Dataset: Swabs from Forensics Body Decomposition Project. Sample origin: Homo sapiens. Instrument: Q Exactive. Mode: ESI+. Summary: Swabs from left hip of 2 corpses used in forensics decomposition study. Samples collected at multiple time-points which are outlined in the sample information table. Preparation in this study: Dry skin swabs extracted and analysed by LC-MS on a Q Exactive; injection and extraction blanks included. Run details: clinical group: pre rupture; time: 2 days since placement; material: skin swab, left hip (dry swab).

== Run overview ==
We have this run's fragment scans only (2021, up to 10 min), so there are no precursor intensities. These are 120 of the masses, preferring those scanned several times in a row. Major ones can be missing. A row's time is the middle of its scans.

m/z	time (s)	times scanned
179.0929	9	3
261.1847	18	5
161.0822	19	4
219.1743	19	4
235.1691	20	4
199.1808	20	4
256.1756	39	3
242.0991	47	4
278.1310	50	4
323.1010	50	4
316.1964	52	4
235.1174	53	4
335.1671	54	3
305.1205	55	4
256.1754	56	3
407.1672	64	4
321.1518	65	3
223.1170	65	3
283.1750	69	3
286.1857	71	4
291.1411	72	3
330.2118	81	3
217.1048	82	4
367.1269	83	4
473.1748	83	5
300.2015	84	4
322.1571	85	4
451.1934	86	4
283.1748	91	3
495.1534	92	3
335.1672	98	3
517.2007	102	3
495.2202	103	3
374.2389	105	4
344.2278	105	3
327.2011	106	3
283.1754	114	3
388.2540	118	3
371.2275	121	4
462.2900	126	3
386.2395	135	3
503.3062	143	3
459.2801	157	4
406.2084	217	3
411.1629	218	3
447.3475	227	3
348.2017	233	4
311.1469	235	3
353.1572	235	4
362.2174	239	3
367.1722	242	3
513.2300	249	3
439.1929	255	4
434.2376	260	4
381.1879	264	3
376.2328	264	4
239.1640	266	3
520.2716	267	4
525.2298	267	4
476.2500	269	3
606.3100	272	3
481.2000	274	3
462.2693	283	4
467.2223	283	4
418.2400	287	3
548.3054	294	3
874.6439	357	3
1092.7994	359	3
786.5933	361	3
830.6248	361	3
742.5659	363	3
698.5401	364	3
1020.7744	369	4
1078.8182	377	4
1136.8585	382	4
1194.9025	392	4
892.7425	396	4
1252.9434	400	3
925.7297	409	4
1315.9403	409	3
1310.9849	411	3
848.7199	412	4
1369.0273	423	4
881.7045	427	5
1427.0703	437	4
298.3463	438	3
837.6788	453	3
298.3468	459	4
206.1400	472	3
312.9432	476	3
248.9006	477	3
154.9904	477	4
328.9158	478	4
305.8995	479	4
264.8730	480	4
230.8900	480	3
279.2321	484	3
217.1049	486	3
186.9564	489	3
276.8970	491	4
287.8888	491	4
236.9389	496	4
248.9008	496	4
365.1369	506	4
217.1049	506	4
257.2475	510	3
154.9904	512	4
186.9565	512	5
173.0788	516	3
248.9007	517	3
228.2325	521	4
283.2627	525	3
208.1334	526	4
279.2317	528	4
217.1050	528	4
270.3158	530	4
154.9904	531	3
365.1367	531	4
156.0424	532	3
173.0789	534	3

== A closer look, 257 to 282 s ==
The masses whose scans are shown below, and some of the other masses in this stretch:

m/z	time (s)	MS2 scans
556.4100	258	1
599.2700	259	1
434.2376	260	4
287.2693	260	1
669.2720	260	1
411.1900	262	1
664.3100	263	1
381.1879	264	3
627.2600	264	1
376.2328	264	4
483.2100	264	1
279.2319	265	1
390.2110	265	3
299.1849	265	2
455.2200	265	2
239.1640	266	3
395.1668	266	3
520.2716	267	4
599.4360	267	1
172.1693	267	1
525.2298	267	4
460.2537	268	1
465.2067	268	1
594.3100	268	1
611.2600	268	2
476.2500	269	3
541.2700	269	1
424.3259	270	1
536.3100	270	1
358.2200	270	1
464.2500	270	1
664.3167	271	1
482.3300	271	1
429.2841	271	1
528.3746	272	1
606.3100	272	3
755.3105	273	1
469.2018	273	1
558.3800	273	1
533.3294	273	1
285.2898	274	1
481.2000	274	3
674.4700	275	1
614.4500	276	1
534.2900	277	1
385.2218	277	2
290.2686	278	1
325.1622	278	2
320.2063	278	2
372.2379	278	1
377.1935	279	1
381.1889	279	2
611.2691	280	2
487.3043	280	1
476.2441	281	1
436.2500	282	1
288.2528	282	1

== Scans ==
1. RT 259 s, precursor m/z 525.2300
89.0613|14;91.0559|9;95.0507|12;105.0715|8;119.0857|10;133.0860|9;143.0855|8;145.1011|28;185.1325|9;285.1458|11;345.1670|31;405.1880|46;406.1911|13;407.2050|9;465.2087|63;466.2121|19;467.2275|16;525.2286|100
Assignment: Likely formula C24H38O11 ([M+Na]+, ion C24H38NaO11+).
Annotated peaks: 525.2286 precursor; 465.2087 C22H34NaO9+ (loss of C2H4O2); 405.1880 C20H30NaO7+; 345.1670 C18H26NaO5+; 285.1458 C16H22NaO3+; 185.1325 C14H17+; 145.1011 C11H13+; 143.0855 C11H11+; 119.0857 C9H11+

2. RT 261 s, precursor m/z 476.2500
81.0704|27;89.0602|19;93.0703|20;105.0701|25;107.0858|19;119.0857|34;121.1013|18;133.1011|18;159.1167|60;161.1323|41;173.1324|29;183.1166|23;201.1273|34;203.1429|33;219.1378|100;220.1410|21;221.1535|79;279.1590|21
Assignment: Likely formula C22H34O10 ([M+NH4]+, ion C22H38NO10+).
Annotated peaks: 279.1590 C16H23O4+; 221.1535 C14H21O2+; 219.1378 C14H19O2+; 203.1429 C14H19O+; 201.1273 C14H17O+; 183.1166 C14H15+; 173.1324 C13H17+; 161.1323 C12H17+; 159.1167 C12H15+; 121.1013 C9H13+; 119.0857 C9H11+; 107.0858 C8H11+; 105.0701 C8H9+; 93.0703 C7H9+; 89.0602 C4H9O2+; 81.0704 C6H9+

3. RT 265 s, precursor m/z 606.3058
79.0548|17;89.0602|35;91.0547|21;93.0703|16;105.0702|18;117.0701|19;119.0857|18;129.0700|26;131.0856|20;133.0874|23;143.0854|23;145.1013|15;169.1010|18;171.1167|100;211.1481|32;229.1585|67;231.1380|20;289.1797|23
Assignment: Low-mass fragments fit 171.1167 C13H15+, 169.1010 C13H13+, 145.1013 C11H13+, 143.0854 C11H11+, 131.0856 C10H11+, 129.0700 C10H9+, 119.0857 C9H11+, 117.0701 C9H9+, 105.0702 C8H9+, 93.0703 C7H9+, 91.0547 C7H7+, 89.0602 C4H9O2+, 79.0548 C6H7+. Candidate ion formulas, none certain: C35H44NO8+ 0.16. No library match.

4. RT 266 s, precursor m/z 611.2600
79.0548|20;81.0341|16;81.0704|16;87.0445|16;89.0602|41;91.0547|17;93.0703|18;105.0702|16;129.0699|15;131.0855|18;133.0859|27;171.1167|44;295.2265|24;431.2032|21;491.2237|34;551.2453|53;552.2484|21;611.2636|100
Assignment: Low-mass fragments fit 171.1167 C13H15+, 131.0855 C10H11+, 129.0699 C10H9+, 105.0702 C8H9+, 93.0703 C7H9+, 91.0547 C7H7+, 89.0602 C4H9O2+, 87.0445 C4H7O2+, 81.0704 C6H9+, 81.0341 C5H5O+, 79.0548 C6H7+. Formula: undetermined. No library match.

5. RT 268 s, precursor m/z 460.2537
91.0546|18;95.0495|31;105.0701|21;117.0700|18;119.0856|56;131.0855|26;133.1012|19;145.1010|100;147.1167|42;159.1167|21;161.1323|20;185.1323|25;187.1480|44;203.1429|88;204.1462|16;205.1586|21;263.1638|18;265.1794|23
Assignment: Likely formula C22H34O9 ([M+NH4]+, ion C22H38NO9+).
Annotated peaks: 265.1794 C16H25O3+; 263.1638 C16H23O3+; 205.1586 C14H21O+; 203.1429 C14H19O+; 187.1480 C14H19+; 185.1323 C14H17+; 161.1323 C12H17+; 159.1167 C12H15+; 147.1167 C11H15+; 145.1010 C11H13+; 131.0855 C10H11+; 119.0856 C9H11+; 117.0700 C9H9+; 105.0701 C8H9+; 95.0495 C6H7O+; 91.0546 C7H7+

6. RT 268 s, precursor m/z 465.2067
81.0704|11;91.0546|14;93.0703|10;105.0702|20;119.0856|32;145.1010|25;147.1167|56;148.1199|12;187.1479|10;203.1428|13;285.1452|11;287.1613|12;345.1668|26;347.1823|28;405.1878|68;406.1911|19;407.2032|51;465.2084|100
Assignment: Comes out with scan 5, and the two masses fit one molecule, C22H34O9, as [M+NH4]+ there and [M+Na]+ here. So this ion is probably C22H34NaO9+.
Annotated peaks: 465.2084 precursor; 407.2032 C20H32NaO7+ (loss of C2H2O2); 405.1878 C20H30NaO7+ (loss of C2H4O2); 347.1823 C18H28NaO5+; 345.1668 C18H26NaO5+; 287.1613 C16H24NaO3+; 285.1452 C16H22NaO3+; 203.1428 C14H19O+; 187.1479 C14H19+; 147.1167 C11H15+; 145.1010 C11H13+; 119.0856 C9H11+; 105.0702 C8H9+; 93.0703 C7H9+; 91.0546 C7H7+; 81.0704 C6H9+

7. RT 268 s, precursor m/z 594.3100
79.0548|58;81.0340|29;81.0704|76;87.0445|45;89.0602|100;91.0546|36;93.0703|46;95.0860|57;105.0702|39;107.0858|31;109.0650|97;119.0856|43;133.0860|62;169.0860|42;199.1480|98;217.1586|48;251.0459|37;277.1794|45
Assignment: Likely formula C27H44O13 ([M+NH4]+, ion C27H48NO13+).
Annotated peaks: 277.1794 C17H25O3+; 217.1586 C15H21O+; 199.1480 C15H19+; 169.0860 C9H13O3+; 119.0856 C9H11+; 109.0650 C7H9O+; 107.0858 C8H11+; 105.0702 C8H9+; 95.0860 C7H11+; 93.0703 C7H9+; 91.0546 C7H7+; 89.0602 C4H9O2+; 87.0445 C4H7O2+; 81.0704 C6H9+; 81.0340 C5H5O+; 79.0548 C6H7+

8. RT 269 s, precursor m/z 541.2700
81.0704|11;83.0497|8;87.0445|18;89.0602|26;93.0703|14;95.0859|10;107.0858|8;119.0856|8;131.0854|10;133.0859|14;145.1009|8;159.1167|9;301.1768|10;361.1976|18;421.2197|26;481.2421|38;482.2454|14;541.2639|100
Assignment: Low-mass fragments fit 159.1167 C12H15+, 145.1009 C11H13+, 131.0854 C10H11+, 119.0856 C9H11+, 107.0858 C8H11+, 95.0859 C7H11+, 93.0703 C7H9+, 89.0602 C4H9O2+, 87.0445 C4H7O2+, 81.0704 C6H9+. Formula: undetermined. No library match.

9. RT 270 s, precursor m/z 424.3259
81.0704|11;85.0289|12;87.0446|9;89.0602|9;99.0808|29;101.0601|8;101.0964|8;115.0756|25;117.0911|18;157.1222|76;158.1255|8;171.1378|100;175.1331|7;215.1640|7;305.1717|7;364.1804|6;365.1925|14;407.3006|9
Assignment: Likely formula C21H42O7 ([M+NH4]+, ion C21H46NO7+).
Annotated peaks: 407.3006 C21H43O7+ (loss of NH3); 215.1640 C12H23O3+; 175.1331 C9H19O3+; 171.1378 C10H19O2+; 157.1222 C9H17O2+; 117.0911 C6H13O2+; 115.0756 C6H11O2+; 101.0964 C6H13O+; 101.0601 C5H9O2+; 99.0808 C6H11O+; 89.0602 C4H9O2+; 87.0446 C4H7O2+; 85.0289 C4H5O2+; 81.0704 C6H9+
Ranked candidates for C21H42O7 [M+NH4]+: C=CCOCC(C)OCC(C)OCC(C)OCC(C)OCC(C)OCC(C)O (0.17); C=CCOCCCOCCCOCCCOCCCOCCCOCCCO (in silico) (0.04); not listed (0.79)

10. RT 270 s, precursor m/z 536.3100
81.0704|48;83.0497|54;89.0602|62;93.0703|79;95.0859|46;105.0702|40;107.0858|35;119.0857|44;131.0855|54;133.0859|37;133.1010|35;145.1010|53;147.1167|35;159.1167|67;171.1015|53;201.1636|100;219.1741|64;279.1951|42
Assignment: Likely formula C25H42O11 ([M+NH4]+, ion C25H46NO11+).
Annotated peaks: 279.1951 C17H27O3+; 219.1741 C15H23O+; 201.1636 C15H21+; 171.1015 C9H15O3+; 159.1167 C12H15+; 147.1167 C11H15+; 145.1010 C11H13+; 131.0855 C10H11+; 119.0857 C9H11+; 107.0858 C8H11+; 105.0702 C8H9+; 95.0859 C7H11+; 93.0703 C7H9+; 89.0602 C4H9O2+; 83.0497 C5H7O+; 81.0704 C6H9+

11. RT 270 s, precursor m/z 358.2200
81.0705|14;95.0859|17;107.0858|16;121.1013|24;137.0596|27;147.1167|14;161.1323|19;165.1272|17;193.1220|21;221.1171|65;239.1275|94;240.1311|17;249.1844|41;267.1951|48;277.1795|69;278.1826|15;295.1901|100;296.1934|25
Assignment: Likely formula C18H28O6 ([M+NH4]+, ion C18H32NO6+).
Annotated peaks: 295.1901 C17H27O4+ (loss of CH5NO2); 277.1795 C17H25O3+; 267.1951 C16H27O3+ (loss of C2H5NO3); 249.1844 C16H25O2+; 239.1275 C13H19O4+; 193.1220 C12H17O2+; 165.1272 C11H17O+; 161.1323 C12H17+; 147.1167 C11H15+; 137.0596 C8H9O2+; 121.1013 C9H13+; 107.0858 C8H11+; 95.0859 C7H11+; 81.0705 C6H9+

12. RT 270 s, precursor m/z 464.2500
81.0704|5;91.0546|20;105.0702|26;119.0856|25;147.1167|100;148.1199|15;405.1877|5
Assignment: Likely formula C21H34O10 ([M+NH4]+, ion C21H38NO10+). Likely class: Carboxylic acids and derivatives.
Annotated peaks: 147.1167 C11H15+; 119.0856 C9H11+; 105.0702 C8H9+; 91.0546 C7H7+; 81.0704 C6H9+

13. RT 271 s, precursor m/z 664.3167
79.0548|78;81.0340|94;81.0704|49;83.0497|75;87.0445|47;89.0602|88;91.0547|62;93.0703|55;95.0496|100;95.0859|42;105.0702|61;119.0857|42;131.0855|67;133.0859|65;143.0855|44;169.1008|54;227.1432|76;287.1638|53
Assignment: Likely formula C30H46O15 ([M+NH4]+, ion C30H50NO15+). This scan alone may not settle the call.
Annotated peaks: 287.1638 C18H23O3+; 227.1432 C16H19O+; 169.1008 C13H13+; 143.0855 C11H11+; 131.0855 C10H11+; 119.0857 C9H11+; 105.0702 C8H9+; 95.0859 C7H11+; 95.0496 C6H7O+; 93.0703 C7H9+; 91.0547 C7H7+; 89.0602 C4H9O2+; 87.0445 C4H7O2+; 83.0497 C5H7O+; 81.0704 C6H9+; 81.0340 C5H5O+; 79.0548 C6H7+

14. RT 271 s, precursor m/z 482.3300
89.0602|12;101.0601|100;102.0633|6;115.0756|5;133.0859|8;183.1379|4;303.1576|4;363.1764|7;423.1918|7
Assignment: Low-mass fragments fit 89.0602 C4H9O2+. Candidate ion formulas, none certain: C27H48NO4S+ 0.46. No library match.

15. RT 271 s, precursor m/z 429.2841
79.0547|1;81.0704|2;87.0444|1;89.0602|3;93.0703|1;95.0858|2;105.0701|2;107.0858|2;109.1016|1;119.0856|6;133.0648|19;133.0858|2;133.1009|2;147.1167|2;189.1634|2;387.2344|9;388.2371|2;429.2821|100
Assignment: Elutes with scan 9, and together they fit one molecule, C21H42O7, as [M+NH4]+ there and [M+Na]+ here. From this scan alone: Low-mass fragments fit 147.1167 C11H15+, 119.0856 C9H11+, 109.1016 C8H13+, 107.0858 C8H11+, 105.0701 C8H9+, 95.0858 C7H11+, 93.0703 C7H9+, 89.0602 C4H9O2+, 87.0444 C4H7O2+, 81.0704 C6H9+, 79.0547 C6H7+. Formula: undetermined. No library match.

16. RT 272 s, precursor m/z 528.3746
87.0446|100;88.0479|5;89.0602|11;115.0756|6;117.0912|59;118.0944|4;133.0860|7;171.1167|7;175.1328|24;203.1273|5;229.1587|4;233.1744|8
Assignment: Candidate ion formulas, none certain: C25H54NO10+ 0.54; C29H54NO5S+ 0.08. If right, neutral C25H50O10, [M+NH4]+. Under C25H54NO10+: assigned ions: 233.1744 C12H25O4+, 229.1587 C16H21O+, 203.1273 C10H19O4+, 175.1328 C9H19O3+, 171.1167 C13H15+, 117.0912 C6H13O2+, 115.0756 C6H11O2+, 89.0602 C4H9O2+, 87.0446 C4H7O2+. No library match.

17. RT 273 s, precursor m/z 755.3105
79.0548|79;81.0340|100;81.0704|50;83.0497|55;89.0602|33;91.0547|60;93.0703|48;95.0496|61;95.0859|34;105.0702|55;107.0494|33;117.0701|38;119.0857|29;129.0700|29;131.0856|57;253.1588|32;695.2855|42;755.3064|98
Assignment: Best ion formula, uncertain: C34H52NaO17+. This ion alone may not settle the call.
Annotated peaks: 755.3064 precursor; 695.2855 C32H48NaO15+ (loss of C2H4O2); 253.1588 C18H21O+; 131.0856 C10H11+; 129.0700 C10H9+; 119.0857 C9H11+; 117.0701 C9H9+; 107.0494 C7H7O+; 105.0702 C8H9+; 95.0859 C7H11+; 95.0496 C6H7O+; 93.0703 C7H9+; 91.0547 C7H7+; 89.0602 C4H9O2+; 83.0497 C5H7O+; 81.0704 C6H9+; 81.0340 C5H5O+; 79.0548 C6H7+

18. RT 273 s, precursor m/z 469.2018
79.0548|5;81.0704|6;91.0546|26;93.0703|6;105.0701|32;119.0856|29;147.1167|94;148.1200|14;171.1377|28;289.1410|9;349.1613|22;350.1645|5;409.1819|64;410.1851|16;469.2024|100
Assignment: Elutes with scan 12, and together they fit one molecule, C21H34O10, as [M+NH4]+ there and [M+Na]+ here. That would make the ion C21H34NaO10+.
Annotated peaks: 469.2024 precursor; 409.1819 C19H30NaO8+ (loss of C2H4O2); 349.1613 C17H26NaO6+; 289.1410 C15H22NaO4+; 171.1377 C10H19O2+; 147.1167 C11H15+; 119.0856 C9H11+; 105.0701 C8H9+; 93.0703 C7H9+; 91.0546 C7H7+; 81.0704 C6H9+; 79.0548 C6H7+

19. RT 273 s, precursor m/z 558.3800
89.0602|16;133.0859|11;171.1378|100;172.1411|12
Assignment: [M+NH4]+ of C26H52O11, probably CCCCCCCC(=O)OCCOCCOCCOCCOCCOCCOCCOCCOCCO. Likely class: Fatty Acyls.
Annotated peaks: 171.1378 C10H19O2+; 89.0602 C4H9O2+
Ranked candidates for C26H52O11 [M+NH4]+: CCCCCCCC(=O)OCCOCCOCCOCCOCCOCCOCCOCCOCCO (0.74); CCCCC(CC)C(=O)OCCOCCOCCOCCOCCOCCOCCOCCOCCO (0.05); not listed (0.21)

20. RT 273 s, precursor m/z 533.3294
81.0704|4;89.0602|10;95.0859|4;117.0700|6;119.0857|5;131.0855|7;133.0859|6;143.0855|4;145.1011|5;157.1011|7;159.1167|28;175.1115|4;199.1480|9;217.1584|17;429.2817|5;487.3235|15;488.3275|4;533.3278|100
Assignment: Neutral losses: CH2O2 to 487.3235. Low-mass fragments fit 159.1167 C12H15+, 157.1011 C12H13+, 145.1011 C11H13+, 143.0855 C11H11+, 131.0855 C10H11+, 119.0857 C9H11+, 117.0700 C9H9+, 95.0859 C7H11+, 89.0602 C4H9O2+, 81.0704 C6H9+. Formula: undetermined. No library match.

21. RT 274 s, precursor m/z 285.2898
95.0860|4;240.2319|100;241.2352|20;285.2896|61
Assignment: Likely N-[3-(Dimethylamino)propyl]dodecanamide, CCCCCCCCCCCC(=O)NCCCN(C)C or a close isomer (C17H36N2O, [M+H]+). Likely class: Fatty Acyls.
Annotated peaks: 285.2896 precursor; 240.2319 C15H30NO+ (loss of C2H7N); 95.0860 C7H11+

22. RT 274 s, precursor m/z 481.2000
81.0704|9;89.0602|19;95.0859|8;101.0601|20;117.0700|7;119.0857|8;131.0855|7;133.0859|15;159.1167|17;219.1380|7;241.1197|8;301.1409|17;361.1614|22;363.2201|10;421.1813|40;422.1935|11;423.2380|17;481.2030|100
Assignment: Neutral losses: C2H4O2 to 421.1813. Low-mass fragments fit 159.1167 C12H15+, 131.0855 C10H11+, 119.0857 C9H11+, 117.0700 C9H9+, 95.0859 C7H11+, 89.0602 C4H9O2+, 81.0704 C6H9+. Formula: undetermined. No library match.

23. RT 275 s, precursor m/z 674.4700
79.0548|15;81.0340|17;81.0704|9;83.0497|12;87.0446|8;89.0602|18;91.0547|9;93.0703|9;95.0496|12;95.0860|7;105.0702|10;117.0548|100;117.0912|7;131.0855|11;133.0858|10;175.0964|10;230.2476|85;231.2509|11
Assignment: Low-mass fragments fit 131.0855 C10H11+, 117.0548 C5H9O3+, 105.0702 C8H9+, 95.0860 C7H11+, 93.0703 C7H9+, 91.0547 C7H7+, 89.0602 C4H9O2+, 87.0446 C4H7O2+, 81.0704 C6H9+, 79.0548 C6H7+. Formula: undetermined. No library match.

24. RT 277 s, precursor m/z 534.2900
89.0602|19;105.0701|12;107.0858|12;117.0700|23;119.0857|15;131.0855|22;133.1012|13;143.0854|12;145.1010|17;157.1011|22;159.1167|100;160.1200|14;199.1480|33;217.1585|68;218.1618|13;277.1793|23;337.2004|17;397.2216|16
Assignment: Likely formula C25H40O11 ([M+NH4]+, ion C25H44NO11+).
Annotated peaks: 397.2216 C21H33O7+; 337.2004 C19H29O5+; 277.1793 C17H25O3+; 217.1585 C15H21O+; 199.1480 C15H19+; 159.1167 C12H15+; 157.1011 C12H13+; 145.1010 C11H13+; 143.0854 C11H11+; 131.0855 C10H11+; 119.0857 C9H11+; 117.0700 C9H9+; 107.0858 C8H11+; 105.0701 C8H9+; 89.0602 C4H9O2+

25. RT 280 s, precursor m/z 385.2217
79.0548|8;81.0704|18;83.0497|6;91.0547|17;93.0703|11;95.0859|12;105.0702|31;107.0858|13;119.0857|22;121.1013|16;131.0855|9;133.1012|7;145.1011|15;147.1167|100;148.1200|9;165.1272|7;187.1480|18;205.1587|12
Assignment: Level 3: related to the [M+H-H2O]+ ion of a known compound, CC(=O)CCC1=C(C)C(OC2OC(CO)C(O)C(O)C2O)C(O)CC1(C)C, with +CH2 (+14.0157 Da). That gives C20H33O7+. Reads as one more CH2 (methylated form or homolog). The link is tentative.
Annotated peaks: 205.1587 C14H21O+; 187.1480 C14H19+; 165.1272 C11H17O+; 147.1167 C11H15+; 145.1011 C11H13+; 131.0855 C10H11+; 121.1013 C9H13+; 119.0857 C9H11+; 107.0858 C8H11+; 105.0702 C8H9+; 95.0859 C7H11+; 93.0703 C7H9+; 91.0547 C7H7+; 81.0704 C6H9+; 79.0548 C6H7+

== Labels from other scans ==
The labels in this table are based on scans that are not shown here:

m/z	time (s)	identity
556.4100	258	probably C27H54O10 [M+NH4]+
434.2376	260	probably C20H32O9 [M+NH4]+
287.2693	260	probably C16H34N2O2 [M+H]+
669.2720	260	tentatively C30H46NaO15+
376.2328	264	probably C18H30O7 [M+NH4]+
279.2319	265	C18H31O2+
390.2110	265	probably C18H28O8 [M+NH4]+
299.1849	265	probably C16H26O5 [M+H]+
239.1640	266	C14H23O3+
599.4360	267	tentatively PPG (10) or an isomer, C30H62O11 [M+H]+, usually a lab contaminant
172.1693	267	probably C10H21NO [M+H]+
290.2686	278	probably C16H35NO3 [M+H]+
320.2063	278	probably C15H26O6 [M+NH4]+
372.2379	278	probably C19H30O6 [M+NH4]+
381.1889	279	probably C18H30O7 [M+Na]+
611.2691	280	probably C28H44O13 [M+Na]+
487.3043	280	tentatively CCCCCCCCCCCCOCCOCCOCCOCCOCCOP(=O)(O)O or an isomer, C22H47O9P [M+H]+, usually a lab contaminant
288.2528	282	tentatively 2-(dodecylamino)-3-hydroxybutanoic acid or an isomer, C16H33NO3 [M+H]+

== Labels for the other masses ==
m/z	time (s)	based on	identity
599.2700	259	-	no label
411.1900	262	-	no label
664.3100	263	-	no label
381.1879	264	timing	probably [M+Na]+ of the molecule that gives 376.2328 (C18H30O7)
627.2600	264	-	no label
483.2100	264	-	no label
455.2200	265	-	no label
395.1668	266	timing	probably [M+Na]+ of the molecule that gives 390.2110 (C18H28O8)
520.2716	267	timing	probably [M+NH4]+ of the molecule that gives 525.2298 (C24H38O11)
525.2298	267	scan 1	probably C24H38O11 [M+Na]+
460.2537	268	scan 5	probably C22H34O9 [M+NH4]+
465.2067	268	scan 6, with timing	probably [M+Na]+ of the molecule that gives 460.2537 (C22H34O9)
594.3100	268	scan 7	probably C27H44O13 [M+NH4]+
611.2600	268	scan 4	no label
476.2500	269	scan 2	probably C22H34O10 [M+NH4]+
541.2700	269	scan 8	no label
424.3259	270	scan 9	probably C21H42O7 [M+NH4]+
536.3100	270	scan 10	probably C25H42O11 [M+NH4]+
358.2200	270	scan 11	probably C18H28O6 [M+NH4]+
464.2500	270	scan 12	probably C21H34O10 [M+NH4]+
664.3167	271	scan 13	probably C30H46O15 [M+NH4]+
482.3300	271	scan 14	no label
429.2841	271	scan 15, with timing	probably [M+Na]+ of the molecule that gives 424.3259 (C21H42O7)
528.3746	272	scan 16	no label
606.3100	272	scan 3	no label
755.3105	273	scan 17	tentatively C34H52NaO17+
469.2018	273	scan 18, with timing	probably [M+Na]+ of the molecule that gives 464.2500 (C21H34O10)
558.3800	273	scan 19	likely CCCCCCCC(=O)OCCOCCOCCOCCOCCOCCOCCOCCOCCO, C26H52O11 [M+NH4]+, usually a lab contaminant
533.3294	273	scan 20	no label
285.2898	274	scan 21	likely N-[3-(Dimethylamino)propyl]dodecanamide or an isomer, C17H36N2O [M+H]+, usually a lab contaminant
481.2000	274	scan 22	no label
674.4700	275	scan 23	no label
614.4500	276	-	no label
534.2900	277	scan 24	probably C25H40O11 [M+NH4]+
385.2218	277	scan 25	C20H33O7+
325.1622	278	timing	probably [M+Na]+ of the molecule that gives 320.2063 (C15H26O6)
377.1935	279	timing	probably [M+Na]+ of the molecule that gives 372.2379 (C19H30O6)
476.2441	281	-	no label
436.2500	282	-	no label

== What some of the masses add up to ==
- At 264 s, 2 masses probably come from one molecule, C18H30O7: 376.2328 [M+NH4]+ and 381.1879 [M+Na]+.
- At 265 s, 2 masses probably come from one molecule, C18H28O8: 390.2110 [M+NH4]+ and 395.1668 [M+Na]+.
- At 267 s, 2 masses probably come from one molecule, C24H38O11: 525.2298 [M+Na]+ and 520.2716 [M+NH4]+.
- At 268 s, 2 masses probably come from one molecule, C22H34O9: 460.2537 [M+NH4]+ and 465.2067 [M+Na]+.
- At 270 s, 2 masses probably come from one molecule, C21H42O7: 424.3259 [M+NH4]+ and 429.2841 [M+Na]+.
- At 270 s, 2 masses probably come from one molecule, C21H34O10: 464.2500 [M+NH4]+ and 469.2018 [M+Na]+.
- At 278 s, 2 masses probably come from one molecule, C15H26O6: 320.2063 [M+NH4]+ and 325.1622 [M+Na]+.
- At 278 s, 2 masses probably come from one molecule, C19H30O6: 372.2379 [M+NH4]+ and 377.1935 [M+Na]+.